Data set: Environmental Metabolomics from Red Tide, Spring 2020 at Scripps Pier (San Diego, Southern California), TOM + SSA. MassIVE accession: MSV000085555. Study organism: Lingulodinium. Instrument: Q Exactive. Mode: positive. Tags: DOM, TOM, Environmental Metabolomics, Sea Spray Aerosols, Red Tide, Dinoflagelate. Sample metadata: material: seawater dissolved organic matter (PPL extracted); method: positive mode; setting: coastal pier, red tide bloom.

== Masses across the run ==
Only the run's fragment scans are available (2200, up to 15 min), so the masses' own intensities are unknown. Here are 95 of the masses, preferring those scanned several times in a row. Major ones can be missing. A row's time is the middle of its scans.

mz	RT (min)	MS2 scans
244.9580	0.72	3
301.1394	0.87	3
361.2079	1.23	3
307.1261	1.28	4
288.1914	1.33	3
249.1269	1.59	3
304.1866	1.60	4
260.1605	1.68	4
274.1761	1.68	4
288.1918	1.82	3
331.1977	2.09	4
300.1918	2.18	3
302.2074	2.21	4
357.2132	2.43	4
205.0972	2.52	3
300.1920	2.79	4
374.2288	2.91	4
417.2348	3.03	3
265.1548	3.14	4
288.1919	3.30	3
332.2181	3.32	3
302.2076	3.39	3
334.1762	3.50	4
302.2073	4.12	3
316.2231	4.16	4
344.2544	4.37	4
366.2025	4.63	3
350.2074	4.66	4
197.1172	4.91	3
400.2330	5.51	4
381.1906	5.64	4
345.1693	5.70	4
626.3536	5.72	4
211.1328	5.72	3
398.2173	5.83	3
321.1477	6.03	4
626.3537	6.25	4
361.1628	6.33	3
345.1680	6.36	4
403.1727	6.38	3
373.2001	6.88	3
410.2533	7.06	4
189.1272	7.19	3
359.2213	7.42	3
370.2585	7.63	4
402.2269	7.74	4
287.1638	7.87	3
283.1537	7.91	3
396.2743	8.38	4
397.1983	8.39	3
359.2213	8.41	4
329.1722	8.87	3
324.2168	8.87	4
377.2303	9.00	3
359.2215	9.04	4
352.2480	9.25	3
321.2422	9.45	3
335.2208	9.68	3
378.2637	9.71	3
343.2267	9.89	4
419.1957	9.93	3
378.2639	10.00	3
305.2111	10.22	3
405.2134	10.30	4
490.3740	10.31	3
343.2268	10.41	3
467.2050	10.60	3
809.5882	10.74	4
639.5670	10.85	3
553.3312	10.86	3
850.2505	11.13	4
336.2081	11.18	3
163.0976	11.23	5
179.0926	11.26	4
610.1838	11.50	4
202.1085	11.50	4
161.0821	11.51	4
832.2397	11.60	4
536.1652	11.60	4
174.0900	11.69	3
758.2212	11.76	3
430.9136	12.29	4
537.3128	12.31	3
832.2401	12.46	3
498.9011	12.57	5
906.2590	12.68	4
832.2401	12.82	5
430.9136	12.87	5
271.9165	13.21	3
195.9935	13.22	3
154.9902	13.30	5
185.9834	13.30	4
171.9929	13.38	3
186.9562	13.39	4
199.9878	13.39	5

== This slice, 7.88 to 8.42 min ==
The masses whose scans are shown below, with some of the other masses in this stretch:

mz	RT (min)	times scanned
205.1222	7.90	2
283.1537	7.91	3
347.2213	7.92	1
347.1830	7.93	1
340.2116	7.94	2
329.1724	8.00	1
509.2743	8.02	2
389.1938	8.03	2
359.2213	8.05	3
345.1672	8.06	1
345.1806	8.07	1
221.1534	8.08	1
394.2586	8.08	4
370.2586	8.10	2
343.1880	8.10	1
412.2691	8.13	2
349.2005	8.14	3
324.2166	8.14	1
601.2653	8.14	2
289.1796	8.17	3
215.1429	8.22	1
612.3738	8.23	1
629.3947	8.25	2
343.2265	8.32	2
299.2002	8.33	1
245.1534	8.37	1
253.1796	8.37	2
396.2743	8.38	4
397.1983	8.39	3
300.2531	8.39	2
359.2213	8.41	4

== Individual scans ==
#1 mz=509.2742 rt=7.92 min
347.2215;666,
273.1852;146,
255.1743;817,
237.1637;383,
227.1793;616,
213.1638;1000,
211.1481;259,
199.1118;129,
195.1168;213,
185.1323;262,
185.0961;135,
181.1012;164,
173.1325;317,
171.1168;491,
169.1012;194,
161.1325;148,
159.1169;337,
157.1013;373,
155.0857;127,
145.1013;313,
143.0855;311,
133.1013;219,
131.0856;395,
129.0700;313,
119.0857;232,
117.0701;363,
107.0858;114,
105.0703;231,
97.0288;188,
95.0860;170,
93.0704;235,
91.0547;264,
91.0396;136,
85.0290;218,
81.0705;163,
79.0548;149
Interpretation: Ion formula C27H41O9+; adduct and structure open.
Fragment ions:
- 79.0548 = C6H7+
- 81.0705 = C6H9+
- 85.0290 = C4H5O2+
- 91.0396 = C3H7O3+
- 91.0547 = C7H7+
- 93.0704 = C7H9+
- 95.0860 = C7H11+
- 97.0288 = C5H5O2+
- 105.0703 = C8H9+
- 107.0858 = C8H11+
- 117.0701 = C9H9+
- 119.0857 = C9H11+
- 129.0700 = C10H9+
- 131.0856 = C10H11+
- 133.1013 = C10H13+
- 143.0855 = C11H11+
- 145.1013 = C11H13+
- 155.0857 = C12H11+
- 157.1013 = C12H13+
- 159.1169 = C12H15+
- 161.1325 = C12H17+
- 169.1012 = C13H13+
- 171.1168 = C13H15+
- 173.1325 = C13H17+
- 181.1012 = C14H13+
- 185.0961 = C13H13O+
- 185.1323 = C14H17+
- 195.1168 = C15H15+
- 199.1118 = C14H15O+
- 211.1481 = C16H19+
- 213.1638 = C16H21+
- 227.1793 = C17H23+
- 237.1637 = C18H21+
- 255.1743 = C18H23O+
- 273.1852 = C18H25O2+
- 347.2215 = C21H31O4+

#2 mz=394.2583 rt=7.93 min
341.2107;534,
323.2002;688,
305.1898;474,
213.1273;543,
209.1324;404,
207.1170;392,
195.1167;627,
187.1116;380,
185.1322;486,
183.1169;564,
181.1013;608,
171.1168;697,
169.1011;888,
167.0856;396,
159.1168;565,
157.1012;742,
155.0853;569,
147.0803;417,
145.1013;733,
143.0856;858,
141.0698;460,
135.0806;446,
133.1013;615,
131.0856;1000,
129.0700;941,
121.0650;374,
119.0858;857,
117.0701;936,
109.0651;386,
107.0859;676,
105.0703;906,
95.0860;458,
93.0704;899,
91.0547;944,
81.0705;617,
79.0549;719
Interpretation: Ion C22H36NO5+, likely [M+NH4]+ of C22H32O5; structure open.
Fragment ions:
- 79.0549 = C6H7+
- 81.0705 = C6H9+
- 91.0547 = C7H7+
- 93.0704 = C7H9+
- 95.0860 = C7H11+
- 105.0703 = C8H9+
- 107.0859 = C8H11+
- 109.0651 = C7H9O+
- 117.0701 = C9H9+
- 119.0858 = C9H11+
- 121.0650 = C8H9O+
- 129.0700 = C10H9+
- 131.0856 = C10H11+
- 133.1013 = C10H13+
- 135.0806 = C9H11O+
- 141.0698 = C11H9+
- 143.0856 = C11H11+
- 145.1013 = C11H13+
- 147.0803 = C10H11O+
- 155.0853 = C12H11+
- 157.1012 = C12H13+
- 159.1168 = C12H15+
- 167.0856 = C13H11+
- 169.1011 = C13H13+
- 171.1168 = C13H15+
- 181.1013 = C14H13+
- 183.1169 = C14H15+
- 185.1322 = C14H17+
- 187.1116 = C13H15O+
- 195.1167 = C15H15+
- 207.1170 = C16H15+
- 209.1324 = C16H17+
- 213.1273 = C15H17O+
- 305.1898 = C22H25O+
- 323.2002 = C22H27O2+
- 341.2107 = C22H29O3+ loss of 2 H2O + NH3

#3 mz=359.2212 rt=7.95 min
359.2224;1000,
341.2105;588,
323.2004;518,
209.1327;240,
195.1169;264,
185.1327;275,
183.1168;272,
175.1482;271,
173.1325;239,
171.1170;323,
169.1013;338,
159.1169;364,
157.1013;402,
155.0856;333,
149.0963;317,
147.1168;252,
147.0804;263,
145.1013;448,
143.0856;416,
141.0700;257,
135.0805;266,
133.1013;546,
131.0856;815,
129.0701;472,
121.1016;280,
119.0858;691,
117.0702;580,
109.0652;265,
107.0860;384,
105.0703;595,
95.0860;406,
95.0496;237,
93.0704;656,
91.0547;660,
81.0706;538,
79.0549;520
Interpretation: Ion C22H31O4+, likely [M+H]+ of C22H30O4; structure open.
Fragment ions:
- 79.0549 = C6H7+
- 81.0706 = C6H9+
- 91.0547 = C7H7+
- 93.0704 = C7H9+
- 95.0496 = C6H7O+
- 95.0860 = C7H11+
- 105.0703 = C8H9+
- 107.0860 = C8H11+
- 109.0652 = C7H9O+
- 117.0702 = C9H9+
- 119.0858 = C9H11+
- 121.1016 = C9H13+
- 129.0701 = C10H9+
- 131.0856 = C10H11+
- 133.1013 = C10H13+
- 135.0805 = C9H11O+
- 141.0700 = C11H9+
- 143.0856 = C11H11+
- 145.1013 = C11H13+
- 147.0804 = C10H11O+
- 147.1168 = C11H15+
- 149.0963 = C10H13O+
- 155.0856 = C12H11+
- 157.1013 = C12H13+
- 159.1169 = C12H15+
- 169.1013 = C13H13+
- 171.1170 = C13H15+
- 173.1325 = C13H17+
- 175.1482 = C13H19+
- 183.1168 = C14H15+
- 185.1327 = C14H17+
- 195.1169 = C15H15+
- 209.1327 = C16H17+
- 323.2004 = C22H27O2+ loss of 2 H2O
- 359.2224 = C22H31O4+ (precursor)
Candidates for C22H30O4 [M+H]+, with the chance of each:
- Canrenoic acid, CC12CCC(=O)C=C1C=CC1C2CCC2(C)C1CCC2(O)CCC(=O)O, p=24%
- 13-epi-13-J4-NeuroP, CCC1C(=O)C=CC1C=CC(O)CC=CCC=CCC=CCCC(=O)O, p=4%
- something else, p=72%

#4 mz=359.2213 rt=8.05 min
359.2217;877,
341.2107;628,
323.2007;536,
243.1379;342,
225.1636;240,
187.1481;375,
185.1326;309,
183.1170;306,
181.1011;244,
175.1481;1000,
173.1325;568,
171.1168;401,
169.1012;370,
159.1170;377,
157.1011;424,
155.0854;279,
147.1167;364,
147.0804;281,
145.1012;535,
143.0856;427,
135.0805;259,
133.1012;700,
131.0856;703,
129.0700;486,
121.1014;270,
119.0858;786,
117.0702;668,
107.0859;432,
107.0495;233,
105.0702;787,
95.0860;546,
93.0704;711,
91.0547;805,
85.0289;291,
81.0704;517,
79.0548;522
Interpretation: Ion formula C22H31O4+; adduct and structure open.
Fragment ions:
- 79.0548 = C6H7+
- 81.0704 = C6H9+
- 85.0289 = C4H5O2+
- 91.0547 = C7H7+
- 93.0704 = C7H9+
- 95.0860 = C7H11+
- 105.0702 = C8H9+
- 107.0495 = C7H7O+
- 107.0859 = C8H11+
- 117.0702 = C9H9+
- 119.0858 = C9H11+
- 121.1014 = C9H13+
- 129.0700 = C10H9+
- 131.0856 = C10H11+
- 133.1012 = C10H13+
- 135.0805 = C9H11O+
- 143.0856 = C11H11+
- 145.1012 = C11H13+
- 147.0804 = C10H11O+
- 147.1167 = C11H15+
- 155.0854 = C12H11+
- 157.1011 = C12H13+
- 159.1170 = C12H15+
- 169.1012 = C13H13+
- 171.1168 = C13H15+
- 173.1325 = C13H17+
- 175.1481 = C13H19+
- 181.1011 = C14H13+
- 183.1170 = C14H15+
- 185.1326 = C14H17+
- 187.1481 = C14H19+
- 225.1636 = C17H21+
- 243.1379 = C16H19O2+
- 323.2007 = C22H27O2+ loss of 2 H2O
- 341.2107 = C22H29O3+ loss of H2O
- 359.2217 = C22H31O4+ (precursor)

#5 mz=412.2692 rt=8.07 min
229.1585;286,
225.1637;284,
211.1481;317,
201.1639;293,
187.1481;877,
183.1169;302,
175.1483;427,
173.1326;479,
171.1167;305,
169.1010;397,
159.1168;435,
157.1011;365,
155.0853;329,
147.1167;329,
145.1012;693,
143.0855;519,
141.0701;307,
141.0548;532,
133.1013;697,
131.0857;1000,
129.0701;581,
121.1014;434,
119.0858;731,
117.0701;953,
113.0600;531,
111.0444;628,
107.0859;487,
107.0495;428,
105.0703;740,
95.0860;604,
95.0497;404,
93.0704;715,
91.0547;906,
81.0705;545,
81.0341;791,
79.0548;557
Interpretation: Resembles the [M+NH4]+ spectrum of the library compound (CC1CCC2(C)C(CC(O)C(O)C23CO3)C1(C)CCC1=CC(O)OC1=O, m/z 384.2381); the precursor differs by +C2H4. That gives C22H34O6 ([M+NH4]+). The scaffold is a hypothesis.
Fragment ions:
- 79.0548 = C6H7+
- 81.0341 = C5H5O+
- 81.0705 = C6H9+
- 91.0547 = C7H7+
- 93.0704 = C7H9+
- 95.0497 = C6H7O+
- 95.0860 = C7H11+
- 105.0703 = C8H9+
- 107.0859 = C8H11+
- 117.0701 = C9H9+
- 119.0858 = C9H11+
- 121.1014 = C9H13+
- 129.0701 = C10H9+
- 131.0857 = C10H11+
- 133.1013 = C10H13+
- 143.0855 = C11H11+
- 145.1012 = C11H13+
- 147.1167 = C11H15+
- 155.0853 = C12H11+
- 157.1011 = C12H13+
- 159.1168 = C12H15+
- 169.1010 = C13H13+
- 171.1167 = C13H15+
- 173.1326 = C13H17+
- 175.1483 = C13H19+
- 183.1169 = C14H15+
- 187.1481 = C14H19+
- 201.1639 = C15H21+
- 211.1481 = C16H19+
- 225.1637 = C17H21+

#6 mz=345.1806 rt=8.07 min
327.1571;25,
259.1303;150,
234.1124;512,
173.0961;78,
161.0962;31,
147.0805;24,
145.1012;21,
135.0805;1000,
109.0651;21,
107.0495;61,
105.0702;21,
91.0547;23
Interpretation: Ion formula C19H25N2O4+; adduct and structure open.
Fragment ions:
- 107.0495 = C7H7O+
- 135.0805 = C9H11O+
- 173.0961 = C12H13O+
- 234.1124 = C13H16NO3+

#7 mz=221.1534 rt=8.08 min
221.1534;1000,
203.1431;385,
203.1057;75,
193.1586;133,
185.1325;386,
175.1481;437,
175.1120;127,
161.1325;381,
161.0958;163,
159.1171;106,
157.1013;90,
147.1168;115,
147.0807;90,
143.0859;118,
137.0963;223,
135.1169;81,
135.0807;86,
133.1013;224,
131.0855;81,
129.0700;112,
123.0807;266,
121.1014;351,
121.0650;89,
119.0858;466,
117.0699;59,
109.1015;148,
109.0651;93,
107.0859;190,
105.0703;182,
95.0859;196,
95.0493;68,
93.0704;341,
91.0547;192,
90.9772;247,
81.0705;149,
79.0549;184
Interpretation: Ion formula C14H21O2+; adduct and structure open.
Fragment ions:
- 79.0549 = C6H7+
- 81.0705 = C6H9+
- 91.0547 = C7H7+
- 93.0704 = C7H9+
- 95.0493 = C6H7O+
- 95.0859 = C7H11+
- 105.0703 = C8H9+
- 107.0859 = C8H11+
- 109.0651 = C7H9O+
- 109.1015 = C8H13+
- 117.0699 = C9H9+
- 119.0858 = C9H11+
- 121.0650 = C8H9O+
- 121.1014 = C9H13+
- 123.0807 = C8H11O+ loss of C6H10O
- 131.0855 = C10H11+ loss of C4H10O2
- 133.1013 = C10H13+ loss of C4H8O2
- 135.0807 = C9H11O+ loss of C5H10O
- 135.1169 = C10H15+ loss of C4H6O2
- 137.0963 = C9H13O+ loss of C5H8O
- 143.0859 = C11H11+
- 147.0807 = C10H11O+ loss of C4H10O
- 147.1168 = C11H15+ loss of C3H6O2
- 157.1013 = C12H13+
- 159.1171 = C12H15+ loss of C2H6O2
- 161.0958 = C11H13O+ loss of C3H8O
- 161.1325 = C12H17+ loss of C2H4O2
- 175.1120 = C12H15O+ loss of C2H6O
- 175.1481 = C13H19+ loss of CH2O2
- 185.1325 = C14H17+ loss of 2 H2O
- 193.1586 = C13H21O+ loss of CO
- 203.1431 = C14H19O+ loss of H2O
- 221.1534 = C14H21O2+ (precursor)

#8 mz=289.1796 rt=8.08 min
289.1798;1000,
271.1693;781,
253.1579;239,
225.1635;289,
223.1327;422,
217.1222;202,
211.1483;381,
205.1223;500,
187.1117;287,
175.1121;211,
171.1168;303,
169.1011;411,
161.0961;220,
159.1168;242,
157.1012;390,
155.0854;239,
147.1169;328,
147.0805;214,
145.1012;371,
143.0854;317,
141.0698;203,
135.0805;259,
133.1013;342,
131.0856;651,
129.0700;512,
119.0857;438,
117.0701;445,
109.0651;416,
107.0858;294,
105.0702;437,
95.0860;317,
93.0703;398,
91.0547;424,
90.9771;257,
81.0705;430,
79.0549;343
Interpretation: Ion formula C18H25O3+; adduct and structure open.
Fragment ions:
- 79.0549 = C6H7+
- 81.0705 = C6H9+
- 91.0547 = C7H7+
- 93.0703 = C7H9+
- 95.0860 = C7H11+
- 105.0702 = C8H9+
- 107.0858 = C8H11+
- 109.0651 = C7H9O+
- 117.0701 = C9H9+
- 119.0857 = C9H11+
- 129.0700 = C10H9+
- 131.0856 = C10H11+
- 133.1013 = C10H13+
- 135.0805 = C9H11O+
- 141.0698 = C11H9+
- 143.0854 = C11H11+
- 145.1012 = C11H13+
- 147.0805 = C10H11O+
- 147.1169 = C11H15+
- 155.0854 = C12H11+
- 157.1012 = C12H13+
- 159.1168 = C12H15+
- 161.0961 = C11H13O+
- 169.1011 = C13H13+
- 171.1168 = C13H15+
- 175.1121 = C12H15O+
- 187.1117 = C13H15O+
- 205.1223 = C13H17O2+ loss of C5H8O
- 211.1483 = C16H19+ loss of C2H6O3
- 217.1222 = C14H17O2+ loss of C4H8O
- 223.1327 = C13H19O3+ loss of C5H6
- 225.1635 = C17H21+ loss of CH2O2 + H2O
- 271.1693 = C18H23O2+ loss of H2O
- 289.1798 = C18H25O3+ (precursor)

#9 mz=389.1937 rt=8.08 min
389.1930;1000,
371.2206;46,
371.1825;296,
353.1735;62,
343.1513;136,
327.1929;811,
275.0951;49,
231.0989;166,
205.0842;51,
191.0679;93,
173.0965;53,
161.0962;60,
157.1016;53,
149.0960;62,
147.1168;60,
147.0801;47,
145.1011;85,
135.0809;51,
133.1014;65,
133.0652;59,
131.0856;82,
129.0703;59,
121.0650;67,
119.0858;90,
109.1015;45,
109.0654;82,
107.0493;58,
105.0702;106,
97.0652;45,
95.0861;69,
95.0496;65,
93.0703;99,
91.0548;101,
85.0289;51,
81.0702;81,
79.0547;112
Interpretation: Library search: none. Formula candidates: C15H34O9P+, score 0.41; C20H30NaO6+, score 0.11. Precursor loses C2H6O to 343.1513. By mass alone: 157.1016 C12H13+, 149.0960 C10H13O+, 147.1168 C11H15+, 145.1011 C11H13+, 135.0809 C9H11O+, 133.1014 C10H13+, 131.0856 C10H11+, 129.0703 C10H9+, 121.0650 C8H9O+, 119.0858 C9H11+, 109.1015 C8H13+, 107.0493 C7H7O+, 105.0702 C8H9+, 97.0652 C6H9O+, 95.0861 C7H11+, 95.0496 C6H7O+, 93.0703 C7H9+, 91.0548 C7H7+, 85.0289 C4H5O2+, 81.0702 C6H9+, 79.0547 C6H7+.

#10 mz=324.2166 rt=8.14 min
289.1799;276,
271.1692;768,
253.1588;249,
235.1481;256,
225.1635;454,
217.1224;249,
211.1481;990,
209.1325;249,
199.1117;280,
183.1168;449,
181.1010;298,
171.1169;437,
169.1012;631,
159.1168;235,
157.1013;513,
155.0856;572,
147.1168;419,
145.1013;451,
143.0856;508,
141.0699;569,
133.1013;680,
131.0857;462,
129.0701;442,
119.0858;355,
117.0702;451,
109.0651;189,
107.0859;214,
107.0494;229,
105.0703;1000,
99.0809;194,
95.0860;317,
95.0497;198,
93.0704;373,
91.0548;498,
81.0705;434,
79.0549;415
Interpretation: Ion C18H30NO4+, likely [M+NH4]+ of C18H26O4; structure open.
Fragment ions:
- 79.0549 = C6H7+
- 81.0705 = C6H9+
- 91.0548 = C7H7+
- 93.0704 = C7H9+
- 95.0497 = C6H7O+
- 95.0860 = C7H11+
- 99.0809 = C6H11O+
- 105.0703 = C8H9+
- 107.0494 = C7H7O+
- 107.0859 = C8H11+
- 109.0651 = C7H9O+
- 117.0702 = C9H9+
- 119.0858 = C9H11+
- 129.0701 = C10H9+
- 131.0857 = C10H11+
- 133.1013 = C10H13+
- 141.0699 = C11H9+
- 143.0856 = C11H11+
- 145.1013 = C11H13+
- 147.1168 = C11H15+
- 155.0856 = C12H11+
- 157.1013 = C12H13+
- 159.1168 = C12H15+
- 169.1012 = C13H13+
- 171.1169 = C13H15+
- 209.1325 = C16H17+
- 211.1481 = C16H19+
- 225.1635 = C17H21+
- 235.1481 = C18H19+
- 253.1588 = C18H21O+
- 271.1692 = C18H23O2+ loss of 2 H2O + NH3
- 289.1799 = C18H25O3+ loss of H2O + NH3
Candidates for C18H26O4 [M+NH4]+, with the chance of each:
- Compactin diol lactone, CC1C=CC2=CCCC(O)C2C1CCC1CC(O)CC(=O)O1, p=13%
- CCC(O)C1CC1C1CC2OC2C1C=CCC=CCC(=O)O (in silico), p=4%
- something else, p=83%

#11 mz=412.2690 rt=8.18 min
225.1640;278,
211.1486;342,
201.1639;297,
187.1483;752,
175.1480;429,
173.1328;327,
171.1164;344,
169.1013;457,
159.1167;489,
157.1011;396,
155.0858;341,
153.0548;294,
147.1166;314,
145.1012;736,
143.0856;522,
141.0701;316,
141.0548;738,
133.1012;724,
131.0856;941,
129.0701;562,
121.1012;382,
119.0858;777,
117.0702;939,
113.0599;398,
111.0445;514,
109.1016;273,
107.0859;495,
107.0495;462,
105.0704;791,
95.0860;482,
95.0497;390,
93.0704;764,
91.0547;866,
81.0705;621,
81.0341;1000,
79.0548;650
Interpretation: Ion C22H38NO6+, likely [M+NH4]+ of C22H34O6; structure open. Likely class: Fatty Acyls.
Fragment ions:
- 79.0548 = C6H7+
- 81.0341 = C5H5O+
- 81.0705 = C6H9+
- 91.0547 = C7H7+
- 93.0704 = C7H9+
- 95.0497 = C6H7O+
- 95.0860 = C7H11+
- 105.0704 = C8H9+
- 107.0495 = C7H7O+
- 107.0859 = C8H11+
- 109.1016 = C8H13+
- 111.0445 = C6H7O2+
- 113.0599 = C6H9O2+
- 117.0702 = C9H9+
- 119.0858 = C9H11+
- 121.1012 = C9H13+
- 129.0701 = C10H9+
- 131.0856 = C10H11+
- 133.1012 = C10H13+
- 141.0548 = C7H9O3+
- 141.0701 = C11H9+
- 143.0856 = C11H11+
- 145.1012 = C11H13+
- 147.1166 = C11H15+
- 153.0548 = C8H9O3+
- 155.0858 = C12H11+
- 157.1011 = C12H13+
- 159.1167 = C12H15+
- 169.1013 = C13H13+
- 171.1164 = C13H15+
- 173.1328 = C13H17+
- 175.1480 = C13H19+
- 187.1483 = C14H19+
- 201.1639 = C15H21+
- 211.1486 = C16H19+
- 225.1640 = C17H21+

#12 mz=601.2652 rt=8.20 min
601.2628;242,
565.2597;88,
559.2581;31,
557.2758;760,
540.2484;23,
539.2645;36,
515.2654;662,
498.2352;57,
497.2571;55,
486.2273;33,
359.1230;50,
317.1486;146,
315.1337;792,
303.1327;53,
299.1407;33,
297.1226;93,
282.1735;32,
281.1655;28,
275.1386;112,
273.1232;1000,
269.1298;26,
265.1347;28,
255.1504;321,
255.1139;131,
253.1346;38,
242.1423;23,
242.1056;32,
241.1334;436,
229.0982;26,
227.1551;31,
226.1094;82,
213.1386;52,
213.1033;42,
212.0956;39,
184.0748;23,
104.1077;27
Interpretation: Ion C33H37N4O7+, likely [M+H]+ of C33H36N4O7; structure open. Likely class: Tetrapyrroles and derivatives.
Fragment ions:
- 213.1033 = C13H13N2O+
- 213.1386 = C14H17N2+
- 241.1334 = C15H17N2O+
- 255.1139 = C15H15N2O2+
- 255.1504 = C16H19N2O+
- 273.1232 = C15H17N2O3+
- 275.1386 = C15H19N2O3+
- 315.1337 = C17H19N2O4+
- 515.2654 = C30H35N4O4+ loss of C3H2O3
- 557.2758 = C32H37N4O5+ loss of CO2
- 601.2628 = C33H37N4O7+ (precursor)

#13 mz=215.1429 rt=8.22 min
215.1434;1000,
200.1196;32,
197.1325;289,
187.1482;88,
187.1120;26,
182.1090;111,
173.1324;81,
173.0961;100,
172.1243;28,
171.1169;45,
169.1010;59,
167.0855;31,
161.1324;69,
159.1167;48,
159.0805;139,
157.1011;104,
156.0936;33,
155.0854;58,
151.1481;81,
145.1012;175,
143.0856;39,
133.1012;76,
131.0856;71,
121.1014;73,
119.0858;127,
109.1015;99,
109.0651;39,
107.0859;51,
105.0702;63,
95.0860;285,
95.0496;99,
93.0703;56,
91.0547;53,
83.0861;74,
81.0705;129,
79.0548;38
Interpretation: Ion formula C15H19O+; adduct and structure open. Likely class: Prenol lipids.
Fragment ions:
- 79.0548 = C6H7+
- 81.0705 = C6H9+
- 83.0861 = C6H11+
- 91.0547 = C7H7+
- 93.0703 = C7H9+
- 95.0496 = C6H7O+
- 95.0860 = C7H11+
- 105.0702 = C8H9+
- 107.0859 = C8H11+
- 109.0651 = C7H9O+
- 109.1015 = C8H13+
- 119.0858 = C9H11+ loss of C6H8O
- 121.1014 = C9H13+ loss of C6H6O
- 131.0856 = C10H11+ loss of C5H8O
- 133.1012 = C10H13+ loss of C5H6O
- 143.0856 = C11H11+ loss of C4H8O
- 145.1012 = C11H13+ loss of C4H6O
- 155.0854 = C12H11+ loss of C3H8O
- 156.0936 = C12H12+•
- 157.1011 = C12H13+ loss of C3H6O
- 159.0805 = C11H11O+ loss of C4H8
- 159.1167 = C12H15+ loss of C3H4O
- 161.1324 = C12H17+ loss of C3H2O
- 167.0855 = C13H11+
- 169.1010 = C13H13+ loss of C2H6O
- 171.1169 = C13H15+ loss of C2H4O
- 173.0961 = C12H13O+ loss of C3H6
- 173.1324 = C13H17+ loss of C2H2O
- 182.1090 = C14H14+•
- 187.1120 = C13H15O+ loss of C2H4
- 187.1482 = C14H19+ loss of CO
- 197.1325 = C15H17+ loss of H2O
- 200.1196 = C14H16O+•
- 215.1434 = C15H19O+ (precursor)

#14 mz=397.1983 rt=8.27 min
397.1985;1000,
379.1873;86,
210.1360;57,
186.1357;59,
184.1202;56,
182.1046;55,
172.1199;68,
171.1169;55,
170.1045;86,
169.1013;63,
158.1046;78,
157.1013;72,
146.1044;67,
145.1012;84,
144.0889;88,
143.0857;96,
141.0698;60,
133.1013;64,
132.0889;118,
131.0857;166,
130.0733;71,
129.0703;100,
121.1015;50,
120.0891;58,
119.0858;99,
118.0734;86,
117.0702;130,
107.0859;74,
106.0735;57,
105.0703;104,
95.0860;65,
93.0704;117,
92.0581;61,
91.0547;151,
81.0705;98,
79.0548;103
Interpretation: Ion C22H30NaO5+, likely [M+Na]+ of C22H30O5; structure open.
Fragment ions:
- 79.0548 = C6H7+
- 81.0705 = C6H9+
- 91.0547 = C7H7+
- 93.0704 = C7H9+
- 95.0860 = C7H11+
- 105.0703 = C8H9+
- 107.0859 = C8H11+
- 117.0702 = C9H9+
- 119.0858 = C9H11+
- 121.1015 = C9H13+
- 129.0703 = C10H9+
- 131.0857 = C10H11+
- 133.1013 = C10H13+
- 141.0698 = C11H9+
- 143.0857 = C11H11+
- 145.1012 = C11H13+
- 157.1013 = C12H13+
- 169.1013 = C13H13+
- 171.1169 = C13H15+
- 397.1985 = C22H30NaO5+ (precursor)
Candidates for C22H30O5 [M+Na]+, with the chance of each:
- Cicaprost, CCC#CCC(C)C(O)C#CC1C(O)CC2CC(=CCOCC(=O)O)CC21, p=8%
- something else, p=92%

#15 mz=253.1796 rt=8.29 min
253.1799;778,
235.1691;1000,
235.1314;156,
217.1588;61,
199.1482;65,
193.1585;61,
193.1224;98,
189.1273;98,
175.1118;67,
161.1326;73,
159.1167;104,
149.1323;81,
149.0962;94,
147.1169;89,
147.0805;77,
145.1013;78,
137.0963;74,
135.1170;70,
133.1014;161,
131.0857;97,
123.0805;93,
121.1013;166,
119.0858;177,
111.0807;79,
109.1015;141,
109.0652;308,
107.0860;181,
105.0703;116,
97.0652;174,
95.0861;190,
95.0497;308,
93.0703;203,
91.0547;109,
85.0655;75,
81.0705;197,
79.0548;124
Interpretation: Ion formula C15H25O3+; adduct and structure open.
Fragment ions:
- 79.0548 = C6H7+
- 81.0705 = C6H9+
- 85.0655 = C5H9O+
- 91.0547 = C7H7+
- 93.0703 = C7H9+
- 95.0497 = C6H7O+
- 95.0861 = C7H11+
- 97.0652 = C6H9O+
- 105.0703 = C8H9+
- 107.0860 = C8H11+
- 109.0652 = C7H9O+
- 109.1015 = C8H13+
- 111.0807 = C7H11O+
- 119.0858 = C9H11+
- 121.1013 = C9H13+
- 123.0805 = C8H11O+
- 131.0857 = C10H11+
- 133.1014 = C10H13+
- 135.1170 = C10H15+
- 137.0963 = C9H13O+
- 147.1169 = C11H15+
- 149.0962 = C10H13O+
- 149.1323 = C11H17+
- 159.1167 = C12H15+
- 161.1326 = C12H17+ loss of C3H8O3
- 175.1118 = C12H15O+
- 189.1273 = C13H17O+
- 193.1224 = C12H17O2+ loss of C3H8O
- 193.1585 = C13H21O+ loss of C2H4O2
- 199.1482 = C15H19+ loss of 3 H2O
- 217.1588 = C15H21O+ loss of 2 H2O
- 235.1691 = C15H23O2+ loss of H2O
- 253.1799 = C15H25O3+ (precursor)

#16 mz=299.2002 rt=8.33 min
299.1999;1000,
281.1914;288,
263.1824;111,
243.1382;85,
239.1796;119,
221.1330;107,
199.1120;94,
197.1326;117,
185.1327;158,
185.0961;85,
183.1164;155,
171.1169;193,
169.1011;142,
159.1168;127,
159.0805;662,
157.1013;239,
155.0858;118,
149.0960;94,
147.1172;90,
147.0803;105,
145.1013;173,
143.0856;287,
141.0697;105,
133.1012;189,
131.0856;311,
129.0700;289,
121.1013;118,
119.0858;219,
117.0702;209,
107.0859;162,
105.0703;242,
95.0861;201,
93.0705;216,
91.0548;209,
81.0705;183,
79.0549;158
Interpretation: Ion formula C20H27O2+; adduct and structure open.
Fragment ions:
- 79.0549 = C6H7+
- 81.0705 = C6H9+
- 91.0548 = C7H7+
- 93.0705 = C7H9+
- 95.0861 = C7H11+
- 105.0703 = C8H9+
- 107.0859 = C8H11+
- 117.0702 = C9H9+
- 119.0858 = C9H11+
- 121.1013 = C9H13+
- 129.0700 = C10H9+
- 131.0856 = C10H11+
- 133.1012 = C10H13+
- 141.0697 = C11H9+
- 143.0856 = C11H11+
- 145.1013 = C11H13+
- 147.0803 = C10H11O+
- 147.1172 = C11H15+
- 149.0960 = C10H13O+
- 155.0858 = C12H11+
- 157.1013 = C12H13+
- 159.0805 = C11H11O+
- 159.1168 = C12H15+
- 169.1011 = C13H13+
- 171.1169 = C13H15+
- 183.1164 = C14H15+
- 185.0961 = C13H13O+
- 185.1327 = C14H17+
- 197.1326 = C15H17+
- 199.1120 = C14H15O+
- 221.1330 = C17H17+
- 239.1796 = C18H23+ loss of C2H4O2
- 243.1382 = C16H19O2+ loss of C4H8
- 299.1999 = C20H27O2+ (precursor)

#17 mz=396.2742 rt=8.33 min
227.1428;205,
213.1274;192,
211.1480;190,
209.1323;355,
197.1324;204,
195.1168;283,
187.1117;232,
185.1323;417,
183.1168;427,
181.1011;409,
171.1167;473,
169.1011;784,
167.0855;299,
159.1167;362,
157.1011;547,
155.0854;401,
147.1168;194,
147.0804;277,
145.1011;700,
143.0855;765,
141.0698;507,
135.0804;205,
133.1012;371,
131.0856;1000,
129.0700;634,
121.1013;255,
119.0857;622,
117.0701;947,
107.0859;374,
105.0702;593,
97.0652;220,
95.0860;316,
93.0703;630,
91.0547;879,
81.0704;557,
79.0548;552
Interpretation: Ion formula C22H38NO5+; adduct and structure open.
Fragment ions:
- 79.0548 = C6H7+
- 81.0704 = C6H9+
- 91.0547 = C7H7+
- 93.0703 = C7H9+
- 95.0860 = C7H11+
- 97.0652 = C6H9O+
- 105.0702 = C8H9+
- 107.0859 = C8H11+
- 117.0701 = C9H9+
- 119.0857 = C9H11+
- 121.1013 = C9H13+
- 129.0700 = C10H9+
- 131.0856 = C10H11+
- 133.1012 = C10H13+
- 135.0804 = C9H11O+
- 141.0698 = C11H9+
- 143.0855 = C11H11+
- 145.1011 = C11H13+
- 147.0804 = C10H11O+
- 147.1168 = C11H15+
- 155.0854 = C12H11+
- 157.1011 = C12H13+
- 159.1167 = C12H15+
- 167.0855 = C13H11+
- 169.1011 = C13H13+
- 171.1167 = C13H15+
- 181.1011 = C14H13+
- 183.1168 = C14H15+
- 185.1323 = C14H17+
- 187.1117 = C13H15O+
- 195.1168 = C15H15+
- 197.1324 = C15H17+
- 209.1323 = C16H17+
- 211.1480 = C16H19+
- 213.1274 = C15H17O+

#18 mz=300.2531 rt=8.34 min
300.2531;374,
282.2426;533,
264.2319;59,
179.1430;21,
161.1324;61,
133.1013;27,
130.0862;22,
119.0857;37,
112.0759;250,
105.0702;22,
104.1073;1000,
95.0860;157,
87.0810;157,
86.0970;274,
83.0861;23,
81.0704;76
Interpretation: Ion C17H34NO3+, likely [M+H]+ of C17H33NO3; structure open.
Fragment ions:
- 81.0704 = C6H9+
- 86.0970 = C5H12N+
- 87.0810 = C5H11O+
- 95.0860 = C7H11+
- 104.1073 = C5H14NO+
- 112.0759 = C6H10NO+
- 161.1324 = C12H17+
- 264.2319 = C17H30NO+ loss of 2 H2O
- 282.2426 = C17H32NO2+ loss of H2O
- 300.2531 = C17H34NO3+ (precursor)

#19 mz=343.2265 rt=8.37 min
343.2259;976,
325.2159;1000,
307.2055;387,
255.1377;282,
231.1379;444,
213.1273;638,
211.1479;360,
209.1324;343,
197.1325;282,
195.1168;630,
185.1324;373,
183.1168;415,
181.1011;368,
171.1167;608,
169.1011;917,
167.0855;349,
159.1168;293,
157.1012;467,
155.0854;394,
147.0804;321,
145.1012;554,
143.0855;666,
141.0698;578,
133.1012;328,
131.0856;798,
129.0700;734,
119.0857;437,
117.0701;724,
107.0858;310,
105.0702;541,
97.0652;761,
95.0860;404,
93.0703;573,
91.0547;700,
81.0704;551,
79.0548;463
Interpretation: Ion formula C22H31O3+; adduct and structure open.
Fragment ions:
- 79.0548 = C6H7+
- 81.0704 = C6H9+
- 91.0547 = C7H7+
- 93.0703 = C7H9+
- 95.0860 = C7H11+
- 97.0652 = C6H9O+
- 105.0702 = C8H9+
- 107.0858 = C8H11+
- 117.0701 = C9H9+
- 119.0857 = C9H11+
- 129.0700 = C10H9+
- 131.0856 = C10H11+
- 133.1012 = C10H13+
- 141.0698 = C11H9+
- 143.0855 = C11H11+
- 145.1012 = C11H13+
- 147.0804 = C10H11O+
- 155.0854 = C12H11+
- 157.1012 = C12H13+
- 159.1168 = C12H15+
- 167.0855 = C13H11+
- 169.1011 = C13H13+
- 171.1167 = C13H15+
- 181.1011 = C14H13+
- 183.1168 = C14H15+
- 185.1324 = C14H17+
- 195.1168 = C15H15+
- 197.1325 = C15H17+
- 209.1324 = C16H17+
- 211.1479 = C16H19+
- 213.1273 = C15H17O+
- 231.1379 = C15H19O2+
- 255.1377 = C17H19O2+ loss of C5H12O
- 307.2055 = C22H27O+ loss of 2 H2O
- 325.2159 = C22H29O2+ loss of H2O
- 343.2259 = C22H31O3+ (precursor)

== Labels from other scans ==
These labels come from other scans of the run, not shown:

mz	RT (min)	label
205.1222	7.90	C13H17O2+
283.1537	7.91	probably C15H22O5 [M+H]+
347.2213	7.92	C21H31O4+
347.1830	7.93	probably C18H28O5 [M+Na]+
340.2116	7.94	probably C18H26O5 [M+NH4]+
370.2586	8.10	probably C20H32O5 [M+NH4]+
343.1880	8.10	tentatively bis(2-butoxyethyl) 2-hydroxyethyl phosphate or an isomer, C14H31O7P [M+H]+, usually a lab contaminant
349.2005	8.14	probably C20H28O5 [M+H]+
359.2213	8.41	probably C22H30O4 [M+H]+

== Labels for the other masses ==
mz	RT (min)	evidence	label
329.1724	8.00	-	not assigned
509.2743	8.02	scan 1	C27H41O9+
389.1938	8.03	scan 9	not assigned
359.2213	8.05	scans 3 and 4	probably C22H30O4 [M+H]+
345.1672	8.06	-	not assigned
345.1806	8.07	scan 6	C19H25N2O4+
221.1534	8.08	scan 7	C14H21O2+
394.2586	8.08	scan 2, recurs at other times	probably C22H32O5 [M+NH4]+ (perhaps background, or a peak's tail)
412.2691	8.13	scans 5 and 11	probably C22H34O6 [M+NH4]+
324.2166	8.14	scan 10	probably C18H26O4 [M+NH4]+
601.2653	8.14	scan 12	probably C33H36N4O7 [M+H]+
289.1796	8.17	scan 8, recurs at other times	C18H25O3+ (perhaps background, or a peak's tail)
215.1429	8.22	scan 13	C15H19O+
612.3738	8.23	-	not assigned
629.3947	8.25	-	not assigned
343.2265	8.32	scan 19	C22H31O3+
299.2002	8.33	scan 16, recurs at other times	C20H27O2+ (perhaps background, or a peak's tail)
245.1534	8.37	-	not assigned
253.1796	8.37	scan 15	C15H25O3+
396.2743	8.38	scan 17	C22H38NO5+
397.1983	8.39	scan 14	probably C22H30O5 [M+Na]+
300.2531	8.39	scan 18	probably C17H33NO3 [M+H]+